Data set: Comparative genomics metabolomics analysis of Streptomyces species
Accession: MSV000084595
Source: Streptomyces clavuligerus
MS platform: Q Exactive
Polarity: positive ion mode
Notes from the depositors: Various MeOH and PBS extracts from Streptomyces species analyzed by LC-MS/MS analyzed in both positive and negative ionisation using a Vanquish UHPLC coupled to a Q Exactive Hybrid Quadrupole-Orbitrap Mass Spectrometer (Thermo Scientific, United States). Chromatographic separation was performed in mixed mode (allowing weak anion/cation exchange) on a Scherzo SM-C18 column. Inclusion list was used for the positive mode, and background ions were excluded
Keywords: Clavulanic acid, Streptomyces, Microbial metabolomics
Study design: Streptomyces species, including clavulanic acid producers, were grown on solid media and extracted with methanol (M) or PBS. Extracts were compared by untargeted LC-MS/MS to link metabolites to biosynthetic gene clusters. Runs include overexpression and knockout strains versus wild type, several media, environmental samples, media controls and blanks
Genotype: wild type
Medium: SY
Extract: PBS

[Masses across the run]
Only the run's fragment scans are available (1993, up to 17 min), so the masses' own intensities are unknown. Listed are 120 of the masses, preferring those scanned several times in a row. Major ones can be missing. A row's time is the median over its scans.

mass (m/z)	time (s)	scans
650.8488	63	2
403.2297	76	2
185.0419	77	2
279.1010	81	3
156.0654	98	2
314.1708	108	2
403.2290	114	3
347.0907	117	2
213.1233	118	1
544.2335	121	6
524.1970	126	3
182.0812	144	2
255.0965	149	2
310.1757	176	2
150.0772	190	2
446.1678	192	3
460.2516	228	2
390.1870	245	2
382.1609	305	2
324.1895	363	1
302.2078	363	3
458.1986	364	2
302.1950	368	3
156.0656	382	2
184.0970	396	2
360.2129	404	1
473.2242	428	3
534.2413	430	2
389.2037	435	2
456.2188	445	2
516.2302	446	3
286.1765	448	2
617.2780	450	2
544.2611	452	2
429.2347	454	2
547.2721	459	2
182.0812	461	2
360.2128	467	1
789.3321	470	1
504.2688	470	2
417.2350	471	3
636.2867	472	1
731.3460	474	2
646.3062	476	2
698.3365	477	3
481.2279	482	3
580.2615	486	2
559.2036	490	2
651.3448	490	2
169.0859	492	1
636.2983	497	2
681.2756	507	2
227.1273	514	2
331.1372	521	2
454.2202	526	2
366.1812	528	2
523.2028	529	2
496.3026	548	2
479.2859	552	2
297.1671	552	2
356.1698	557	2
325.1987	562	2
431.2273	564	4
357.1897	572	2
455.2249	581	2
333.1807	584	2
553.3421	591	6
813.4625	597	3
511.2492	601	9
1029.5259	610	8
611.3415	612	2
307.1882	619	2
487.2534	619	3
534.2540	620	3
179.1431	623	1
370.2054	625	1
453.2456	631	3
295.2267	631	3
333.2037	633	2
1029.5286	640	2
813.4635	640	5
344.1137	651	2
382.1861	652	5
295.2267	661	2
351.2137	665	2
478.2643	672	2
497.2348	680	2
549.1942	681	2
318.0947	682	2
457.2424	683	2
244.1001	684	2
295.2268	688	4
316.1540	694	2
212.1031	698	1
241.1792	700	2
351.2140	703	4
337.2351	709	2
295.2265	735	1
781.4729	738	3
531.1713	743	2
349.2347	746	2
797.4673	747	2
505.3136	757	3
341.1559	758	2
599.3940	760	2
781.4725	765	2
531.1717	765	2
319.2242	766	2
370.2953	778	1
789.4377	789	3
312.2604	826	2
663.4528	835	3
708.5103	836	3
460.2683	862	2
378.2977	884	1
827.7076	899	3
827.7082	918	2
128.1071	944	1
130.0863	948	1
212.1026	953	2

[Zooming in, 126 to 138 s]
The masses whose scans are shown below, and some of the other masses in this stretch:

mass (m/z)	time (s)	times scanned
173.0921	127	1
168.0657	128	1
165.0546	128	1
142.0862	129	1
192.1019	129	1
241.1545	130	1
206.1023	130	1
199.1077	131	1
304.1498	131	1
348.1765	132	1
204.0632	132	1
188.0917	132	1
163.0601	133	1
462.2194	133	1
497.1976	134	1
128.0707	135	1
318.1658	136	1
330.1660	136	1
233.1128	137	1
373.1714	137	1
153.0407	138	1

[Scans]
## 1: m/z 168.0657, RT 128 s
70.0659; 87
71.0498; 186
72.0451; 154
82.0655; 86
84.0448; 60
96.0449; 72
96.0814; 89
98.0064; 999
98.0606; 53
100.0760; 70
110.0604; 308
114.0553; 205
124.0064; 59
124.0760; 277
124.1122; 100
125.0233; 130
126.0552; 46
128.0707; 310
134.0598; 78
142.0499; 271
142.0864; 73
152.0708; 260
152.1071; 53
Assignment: Ion formula C8H10NO3+; adduct and structure open.
Annotated peaks: 70.0659 C4H8N+ | 71.0498 C4H7O+ | 72.0451 C3H6NO+ | 82.0655 C5H8N+ | 84.0448 C4H6NO+ | 96.0449 C5H6NO+ | 96.0814 C6H10N+ | 98.0606 C5H8NO+ | 110.0604 C6H8NO+ | 114.0553 C5H8NO2+ | 124.0760 C7H10NO+ | 125.0233 C6H5O3+ | 126.0552 C6H8NO2+ | 142.0499 C6H8NO3+

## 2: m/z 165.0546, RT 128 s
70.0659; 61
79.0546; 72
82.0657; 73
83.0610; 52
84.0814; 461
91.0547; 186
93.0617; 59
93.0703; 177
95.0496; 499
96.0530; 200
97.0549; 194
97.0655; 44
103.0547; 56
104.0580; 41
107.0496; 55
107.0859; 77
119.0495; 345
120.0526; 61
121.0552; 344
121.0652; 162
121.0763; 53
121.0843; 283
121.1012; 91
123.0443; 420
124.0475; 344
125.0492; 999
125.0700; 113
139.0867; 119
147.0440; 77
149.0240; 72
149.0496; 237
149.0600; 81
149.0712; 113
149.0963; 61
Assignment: Precursor loses C2H2O to 123.0443, CO2 to 121.0652, CH2O2 to 119.0495, C2H2O3 to 91.0547. Low-mass fragments fit 123.0443 C7H7O2+, 121.0652 C8H9O+, 107.0496 C7H7O+, 103.0547 C8H7+, 95.0496 C6H7O+, 93.0703 C7H9+, 91.0547 C7H7+, 83.0610 C4H7N2+, 79.0546 C6H7+. No confident formula. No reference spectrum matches.

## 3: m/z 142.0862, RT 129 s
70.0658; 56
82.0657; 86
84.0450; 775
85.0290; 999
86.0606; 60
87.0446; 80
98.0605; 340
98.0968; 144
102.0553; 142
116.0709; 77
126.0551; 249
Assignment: Ion formula C7H12NO2+; adduct and structure open.
Annotated peaks: 70.0658 C4H8N+ | 82.0657 C5H8N+ | 84.0450 C4H6NO+ | 85.0290 C4H5O2+ | 86.0606 C4H8NO+ | 87.0446 C4H7O2+ | 98.0605 C5H8NO+ | 98.0968 C6H12N+ | 102.0553 C4H8NO2+ | 116.0709 C5H10NO2+ | 126.0551 C6H8NO2+

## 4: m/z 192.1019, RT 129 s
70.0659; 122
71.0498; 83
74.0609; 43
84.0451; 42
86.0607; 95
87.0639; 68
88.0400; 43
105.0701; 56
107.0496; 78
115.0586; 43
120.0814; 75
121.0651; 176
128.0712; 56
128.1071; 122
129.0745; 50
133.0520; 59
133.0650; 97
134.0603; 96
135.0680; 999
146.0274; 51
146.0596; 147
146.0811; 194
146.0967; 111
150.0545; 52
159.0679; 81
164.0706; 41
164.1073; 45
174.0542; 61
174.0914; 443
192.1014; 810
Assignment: Ion formula C11H14NO2+; adduct and structure open.
Annotated peaks: 70.0659 C4H8N+ | 71.0498 C4H7O+ | 74.0609 C3H8NO+ | 84.0451 C4H6NO+ | 86.0607 C4H8NO+ | 88.0400 C3H6NO2+ | 105.0701 C8H9+ | 107.0496 C7H7O+ | 120.0814 C8H10N+ | 121.0651 C8H9O+ | 128.0712 C6H10NO2+ | 133.0650 C9H9O+ | 134.0603 C8H8NO+ | 135.0680 C8H9NO+• | 146.0596 C9H8NO+ | 146.0967 C10H12N+ | 150.0545 C8H8NO2+ | 164.0706 C9H10NO2+ | 164.1073 C10H14NO+ | 174.0914 C11H12NO+ | 192.1014 C11H14NO2+ (precursor)

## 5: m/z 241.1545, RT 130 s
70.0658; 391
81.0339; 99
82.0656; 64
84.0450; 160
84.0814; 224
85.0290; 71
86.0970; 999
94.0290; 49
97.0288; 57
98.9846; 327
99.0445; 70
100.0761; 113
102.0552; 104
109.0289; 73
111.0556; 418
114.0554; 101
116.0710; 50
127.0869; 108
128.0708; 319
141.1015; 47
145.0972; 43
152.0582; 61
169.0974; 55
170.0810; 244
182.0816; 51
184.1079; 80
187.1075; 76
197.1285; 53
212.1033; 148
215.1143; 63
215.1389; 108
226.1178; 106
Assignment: Tentative composition C12H21N2O3+. Likely class: Carboxylic acids and derivatives.
Annotated peaks: 70.0658 C4H8N+ | 81.0339 C5H5O+ | 82.0656 C5H8N+ | 84.0450 C4H6NO+ | 84.0814 C5H10N+ | 85.0290 C4H5O2+ | 86.0970 C5H12N+ | 94.0290 C5H4NO+ | 97.0288 C5H5O2+ | 99.0445 C5H7O2+ | 100.0761 C5H10NO+ | 102.0552 C4H8NO2+ | 109.0289 C6H5O2+ | 111.0556 C5H7N2O+ | 114.0554 C5H8NO2+ | 116.0710 C5H10NO2+ | 127.0869 C6H11N2O+ | 128.0708 C6H10NO2+ | 145.0972 C6H13N2O2+ | 169.0974 C8H13N2O2+ | 170.0810 C8H12NO3+ | 182.0816 C9H12NO3+ | 187.1075 C8H15N2O3+ | 197.1285 C10H17N2O2+ | 215.1389 C10H19N2O3+

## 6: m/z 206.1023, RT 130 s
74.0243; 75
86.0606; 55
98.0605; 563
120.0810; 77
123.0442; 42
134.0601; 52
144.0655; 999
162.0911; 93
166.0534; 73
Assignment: Ion C8H16NO5+, likely [M+H]+ of C8H15NO5; structure open. Likely class: Carboxylic acids and derivatives.
Annotated peaks: 74.0243 C2H4NO2+ | 86.0606 C4H8NO+ | 98.0605 C5H8NO+ | 123.0442 C7H7O2+ | 134.0601 C8H8NO+ | 144.0655 C6H10NO3+

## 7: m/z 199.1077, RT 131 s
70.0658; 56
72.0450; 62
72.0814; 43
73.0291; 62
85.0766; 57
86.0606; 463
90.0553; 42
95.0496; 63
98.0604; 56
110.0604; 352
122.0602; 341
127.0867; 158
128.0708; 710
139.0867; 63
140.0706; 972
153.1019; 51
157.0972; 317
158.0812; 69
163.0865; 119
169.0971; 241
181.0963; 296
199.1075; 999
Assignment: Ion formula C9H15N2O3+; adduct and structure open. Possibly formed in the source.
Annotated peaks: 70.0658 C4H8N+ | 72.0450 C3H6NO+ | 72.0814 C4H10N+ | 73.0291 C3H5O2+ | 85.0766 C4H9N2+ | 86.0606 C4H8NO+ | 90.0553 C3H8NO2+ | 95.0496 C6H7O+ | 98.0604 C5H8NO+ | 110.0604 C6H8NO+ | 122.0602 C7H8NO+ | 127.0867 C6H11N2O+ | 128.0708 C6H10NO2+ | 139.0867 C7H11N2O+ | 140.0706 C7H10NO2+ | 153.1019 C8H13N2O+ | 157.0972 C7H13N2O2+ | 158.0812 C7H12NO3+ | 163.0865 C9H11N2O+ | 169.0971 C8H13N2O2+ | 199.1075 C9H15N2O3+ (precursor)

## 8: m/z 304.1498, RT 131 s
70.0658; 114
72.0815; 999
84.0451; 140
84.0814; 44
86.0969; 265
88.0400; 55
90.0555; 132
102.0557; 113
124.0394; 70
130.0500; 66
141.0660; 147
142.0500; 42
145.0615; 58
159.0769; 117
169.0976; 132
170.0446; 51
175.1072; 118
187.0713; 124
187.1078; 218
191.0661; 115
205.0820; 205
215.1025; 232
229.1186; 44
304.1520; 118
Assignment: Ion C12H22N3O6+, likely [M+H]+ of C12H21N3O6; structure open. Likely class: Polypeptides.
Annotated peaks: 70.0658 C4H8N+ | 72.0815 C4H10N+ | 84.0451 C4H6NO+ | 84.0814 C5H10N+ | 86.0969 C5H12N+ | 88.0400 C3H6NO2+ | 90.0555 C3H8NO2+ | 102.0557 C4H8NO2+ | 124.0394 C6H6NO2+ | 130.0500 C5H8NO3+ | 141.0660 C6H9N2O2+ | 142.0500 C6H8NO3+ | 145.0615 C5H9N2O3+ | 159.0769 C6H11N2O3+ | 169.0976 C8H13N2O2+ | 170.0446 C7H8NO4+ | 175.1072 C7H15N2O3+ | 187.0713 C7H11N2O4+ | 187.1078 C8H15N2O3+ | 191.0661 C6H11N2O5+ | 205.0820 C7H13N2O5+ | 215.1025 C9H15N2O4+ | 229.1186 C10H17N2O4+ | 304.1520 C12H22N3O6+ (precursor)

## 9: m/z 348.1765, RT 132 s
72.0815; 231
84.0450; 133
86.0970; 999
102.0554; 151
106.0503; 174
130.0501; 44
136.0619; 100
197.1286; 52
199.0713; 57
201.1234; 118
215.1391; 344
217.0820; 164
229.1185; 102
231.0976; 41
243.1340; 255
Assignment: Tentatively Glu-Leu-Ser, CC(C)CC(NC(=O)C(N)CCC(=O)O)C(=O)NC(CO)C(=O)O or a related isomer (C14H25N3O7, [M+H]+). Likely class: Polypeptides.
Annotated peaks: 72.0815 C4H10N+ | 84.0450 C4H6NO+ | 86.0970 C5H12N+ | 102.0554 C4H8NO2+ | 106.0503 C3H8NO3+ | 130.0501 C5H8NO3+ | 197.1286 C10H17N2O2+ | 199.0713 C8H11N2O4+ | 201.1234 C9H17N2O3+ | 215.1391 C10H19N2O3+ | 217.0820 C8H13N2O5+ | 229.1185 C10H17N2O4+ | 231.0976 C9H15N2O5+ | 243.1340 C11H19N2O4+
Ranked candidates for C14H25N3O7 [M+H]+: Glu-Leu-Ser, CC(C)CC(NC(=O)C(N)CCC(=O)O)C(=O)NC(CO)C(=O)O: 0.04 | Leu-Glu-Ser, CC(C)CC(N)C(=O)NC(CCC(=O)O)C(=O)NC(CO)C(=O)O: 0.04 | Ile-Glu-Ser, CCC(C)C(N)C(=O)NC(CCC(=O)O)C(=O)NC(CO)C(=O)O: 0.04 | other: 0.88

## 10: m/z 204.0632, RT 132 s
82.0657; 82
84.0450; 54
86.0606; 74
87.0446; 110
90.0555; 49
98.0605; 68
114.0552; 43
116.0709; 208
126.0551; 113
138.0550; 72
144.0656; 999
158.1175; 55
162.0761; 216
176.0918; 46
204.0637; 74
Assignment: Ion C9H11NNaO3+, likely [M+Na]+ of C9H11NO3; structure open. Another ion of the same compound would help confirm this.
Annotated peaks: 82.0657 C5H8N+ | 84.0450 C4H6NO+ | 86.0606 C4H8NO+ | 87.0446 C4H7O2+ | 90.0555 C3H8NO2+ | 98.0605 C5H8NO+ | 114.0552 C5H8NO2+ | 116.0709 C5H10NO2+ | 126.0551 C6H8NO2+ | 138.0550 C7H8NO2+ | 144.0656 C6H10NO3+ | 204.0637 C9H11NNaO3+ (precursor)

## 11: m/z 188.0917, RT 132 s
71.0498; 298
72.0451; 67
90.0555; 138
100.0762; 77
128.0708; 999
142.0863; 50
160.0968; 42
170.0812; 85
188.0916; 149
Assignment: Ion C8H14NO4+, likely [M+H]+ of C8H13NO4; structure open.
Annotated peaks: 71.0498 C4H7O+ | 72.0451 C3H6NO+ | 90.0555 C3H8NO2+ | 100.0762 C5H10NO+ | 128.0708 C6H10NO2+ | 142.0863 C7H12NO2+ | 160.0968 C7H14NO3+ | 170.0812 C8H12NO3+ | 188.0916 C8H14NO4+ (precursor)

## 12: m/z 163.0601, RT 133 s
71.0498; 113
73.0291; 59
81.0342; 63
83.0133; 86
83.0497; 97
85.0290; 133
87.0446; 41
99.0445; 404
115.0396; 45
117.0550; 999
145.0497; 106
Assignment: Ion formula C6H11O5+; adduct and structure open.
Annotated peaks: 71.0498 C4H7O+ | 73.0291 C3H5O2+ | 81.0342 C5H5O+ | 83.0133 C4H3O2+ | 83.0497 C5H7O+ | 85.0290 C4H5O2+ | 87.0446 C4H7O2+ | 99.0445 C5H7O2+ | 115.0396 C5H7O3+ | 117.0550 C5H9O3+ | 145.0497 C6H9O4+

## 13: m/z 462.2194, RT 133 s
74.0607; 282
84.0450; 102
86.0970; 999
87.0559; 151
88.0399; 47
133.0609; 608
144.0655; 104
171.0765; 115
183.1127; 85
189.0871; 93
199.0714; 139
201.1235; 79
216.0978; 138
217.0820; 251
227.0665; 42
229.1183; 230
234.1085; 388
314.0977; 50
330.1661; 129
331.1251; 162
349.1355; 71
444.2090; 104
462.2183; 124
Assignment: Ion C18H32N5O9+, likely [M+H]+ of C18H31N5O9; structure open. Likely class: Polypeptides.
Annotated peaks: 74.0607 C3H8NO+ | 84.0450 C4H6NO+ | 86.0970 C5H12N+ | 87.0559 C3H7N2O+ | 88.0399 C3H6NO2+ | 133.0609 C4H9N2O3+ | 144.0655 C6H10NO3+ | 171.0765 C7H11N2O3+ | 183.1127 C9H15N2O2+ | 189.0871 C7H13N2O4+ | 199.0714 C8H11N2O4+ | 201.1235 C9H17N2O3+ | 216.0978 C8H14N3O4+ | 217.0820 C8H13N2O5+ | 227.0665 C9H11N2O5+ | 229.1183 C10H17N2O4+ | 234.1085 C8H16N3O5+ | 330.1661 C14H24N3O6+ | 331.1251 C12H19N4O7+ | 349.1355 C12H21N4O8+ | 444.2090 C18H30N5O8+ | 462.2183 C18H32N5O9+ (precursor)
Ranked candidates for C18H31N5O9 [M+H]+: CC(C)CC(N)C(=O)NC(CC(=O)O)C(=O)NC(C(=O)NC(CC(N)=O)C(=O)O)C(C)O (in silico): 0.13 | CCC(C)C(N)C(=O)NC(CC(=O)O)C(=O)NC(C(=O)NC(CC(N)=O)C(=O)O)C(C)O (in silico): 0.03 | other: 0.84

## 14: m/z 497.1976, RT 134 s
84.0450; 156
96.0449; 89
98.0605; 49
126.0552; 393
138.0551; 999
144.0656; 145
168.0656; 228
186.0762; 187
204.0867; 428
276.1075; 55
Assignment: Putatively (NAG)(NAM)-None (C19H32N2O13, [M+H]+): CC(=O)NC1C(OC2C(CO)OC(O)C(NC(C)=O)C2OC(C)C(=O)O)OC(CO)C(O)C1O. Compound class: Organooxygen compounds.
Annotated peaks: 84.0450 C4H6NO+ | 98.0605 C5H8NO+ | 126.0552 C6H8NO2+ | 138.0551 C7H8NO2+ | 144.0656 C6H10NO3+ | 168.0656 C8H10NO3+ | 186.0762 C8H12NO4+ | 204.0867 C8H14NO5+ HexNAc oxonium | 276.1075 C11H18NO7+ (piece *C1C(CO)OC(O)C(NC(C)=O)C1OC(C)C(=O)O)

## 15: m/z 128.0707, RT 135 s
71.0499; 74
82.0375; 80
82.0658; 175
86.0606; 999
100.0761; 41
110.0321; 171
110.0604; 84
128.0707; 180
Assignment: Ion formula C6H10NO2+; adduct and structure open.
Annotated peaks: 71.0499 C4H7O+ | 82.0658 C5H8N+ | 86.0606 C4H8NO+ | 100.0761 C5H10NO+ | 110.0604 C6H8NO+ | 128.0707 C6H10NO2+ (precursor)

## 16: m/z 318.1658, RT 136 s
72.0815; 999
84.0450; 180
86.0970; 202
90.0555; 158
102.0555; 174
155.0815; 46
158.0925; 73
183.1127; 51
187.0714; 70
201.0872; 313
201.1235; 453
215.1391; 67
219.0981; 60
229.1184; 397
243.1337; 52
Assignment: Ion C13H24N3O6+, likely [M+H]+ of C13H23N3O6; structure open. Likely class: Polypeptides.
Annotated peaks: 72.0815 C4H10N+ | 84.0450 C4H6NO+ | 86.0970 C5H12N+ | 90.0555 C3H8NO2+ | 102.0555 C4H8NO2+ | 155.0815 C7H11N2O2+ | 158.0925 C6H12N3O2+ | 183.1127 C9H15N2O2+ | 187.0714 C7H11N2O4+ | 201.0872 C8H13N2O4+ | 201.1235 C9H17N2O3+ | 215.1391 C10H19N2O3+ | 219.0981 C8H15N2O5+ | 229.1184 C10H17N2O4+ | 243.1337 C11H19N2O4+
Ranked candidates for C13H23N3O6 [M+H]+: Val-Glu-Ala, CC(NC(=O)C(CCC(=O)O)NC(=O)C(N)C(C)C)C(=O)O: 0.45 | Val-Ala-Glu, CC(NC(=O)C(N)C(C)C)C(=O)NC(CCC(=O)O)C(=O)O: 0.07 | other: 0.48

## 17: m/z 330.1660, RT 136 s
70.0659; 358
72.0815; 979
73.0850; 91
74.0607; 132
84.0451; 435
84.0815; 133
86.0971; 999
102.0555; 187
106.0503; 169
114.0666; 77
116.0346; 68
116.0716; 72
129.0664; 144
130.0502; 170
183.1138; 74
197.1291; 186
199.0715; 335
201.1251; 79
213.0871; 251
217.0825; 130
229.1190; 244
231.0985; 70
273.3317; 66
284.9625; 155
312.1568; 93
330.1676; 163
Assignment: Ion formula C14H24N3O6+; adduct and structure open.
Annotated peaks: 70.0659 C4H8N+ | 72.0815 C4H10N+ | 74.0607 C3H8NO+ | 84.0451 C4H6NO+ | 84.0815 C5H10N+ | 86.0971 C5H12N+ | 102.0555 C4H8NO2+ | 106.0503 C3H8NO3+ | 114.0666 C4H8N3O+ | 116.0346 C4H6NO3+ | 116.0716 C5H10NO2+ | 129.0664 C5H9N2O2+ | 130.0502 C5H8NO3+ | 183.1138 C9H15N2O2+ | 197.1291 C10H17N2O2+ | 199.0715 C8H11N2O4+ | 213.0871 C9H13N2O4+ | 217.0825 C8H13N2O5+ | 229.1190 C10H17N2O4+ | 231.0985 C9H15N2O5+ | 312.1568 C14H22N3O5+ | 330.1676 C14H24N3O6+ (precursor)
Ranked candidates for C14H25N3O7 [M+H-H2O]+: Leu-Glu-Ser, CC(C)CC(N)C(=O)NC(CCC(=O)O)C(=O)NC(CO)C(=O)O: 0.05 | Ile-Glu-Ser, CCC(C)C(N)C(=O)NC(CCC(=O)O)C(=O)NC(CO)C(=O)O: 0.05 | other: 0.90

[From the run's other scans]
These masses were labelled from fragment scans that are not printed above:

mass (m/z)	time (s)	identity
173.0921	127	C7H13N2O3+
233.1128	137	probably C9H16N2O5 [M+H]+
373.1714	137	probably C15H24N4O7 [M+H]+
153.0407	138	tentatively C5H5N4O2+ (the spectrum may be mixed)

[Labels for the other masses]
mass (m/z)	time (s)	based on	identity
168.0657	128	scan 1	C8H10NO3+
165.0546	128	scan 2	no label
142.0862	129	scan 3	C7H12NO2+
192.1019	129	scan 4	C11H14NO2+
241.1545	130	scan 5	tentatively C12H21N2O3+
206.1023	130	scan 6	probably C8H15NO5 [M+H]+
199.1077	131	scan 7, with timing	probably [M+NH4]+ of the molecule that gives 204.0632 (C9H11NO3)
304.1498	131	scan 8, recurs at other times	probably C12H21N3O6 [M+H]+ (perhaps background, or a peak's tail)
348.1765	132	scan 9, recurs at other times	tentatively Glu-Leu-Ser or an isomer, C14H25N3O7 [M+H]+ (perhaps background, or a peak's tail)
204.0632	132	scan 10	probably C9H11NO3 [M+Na]+
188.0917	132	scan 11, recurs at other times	probably C8H13NO4 [M+H]+ (perhaps background, or a peak's tail)
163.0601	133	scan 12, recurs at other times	C6H11O5+ (perhaps background, or a peak's tail)
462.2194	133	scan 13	probably C18H31N5O9 [M+H]+
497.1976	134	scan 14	putatively (NAG)(NAM)-None, C19H32N2O13 [M+H]+
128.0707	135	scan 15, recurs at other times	C6H10NO2+ (perhaps background, or a peak's tail)
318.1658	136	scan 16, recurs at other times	probably C13H23N3O6 [M+H]+ (perhaps background, or a peak's tail)
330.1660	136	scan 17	C14H24N3O6+

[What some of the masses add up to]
- At 132 s, 2 masses probably come from one molecule, C9H11NO3: 204.0632 [M+Na]+ and 199.1077 [M+NH4]+.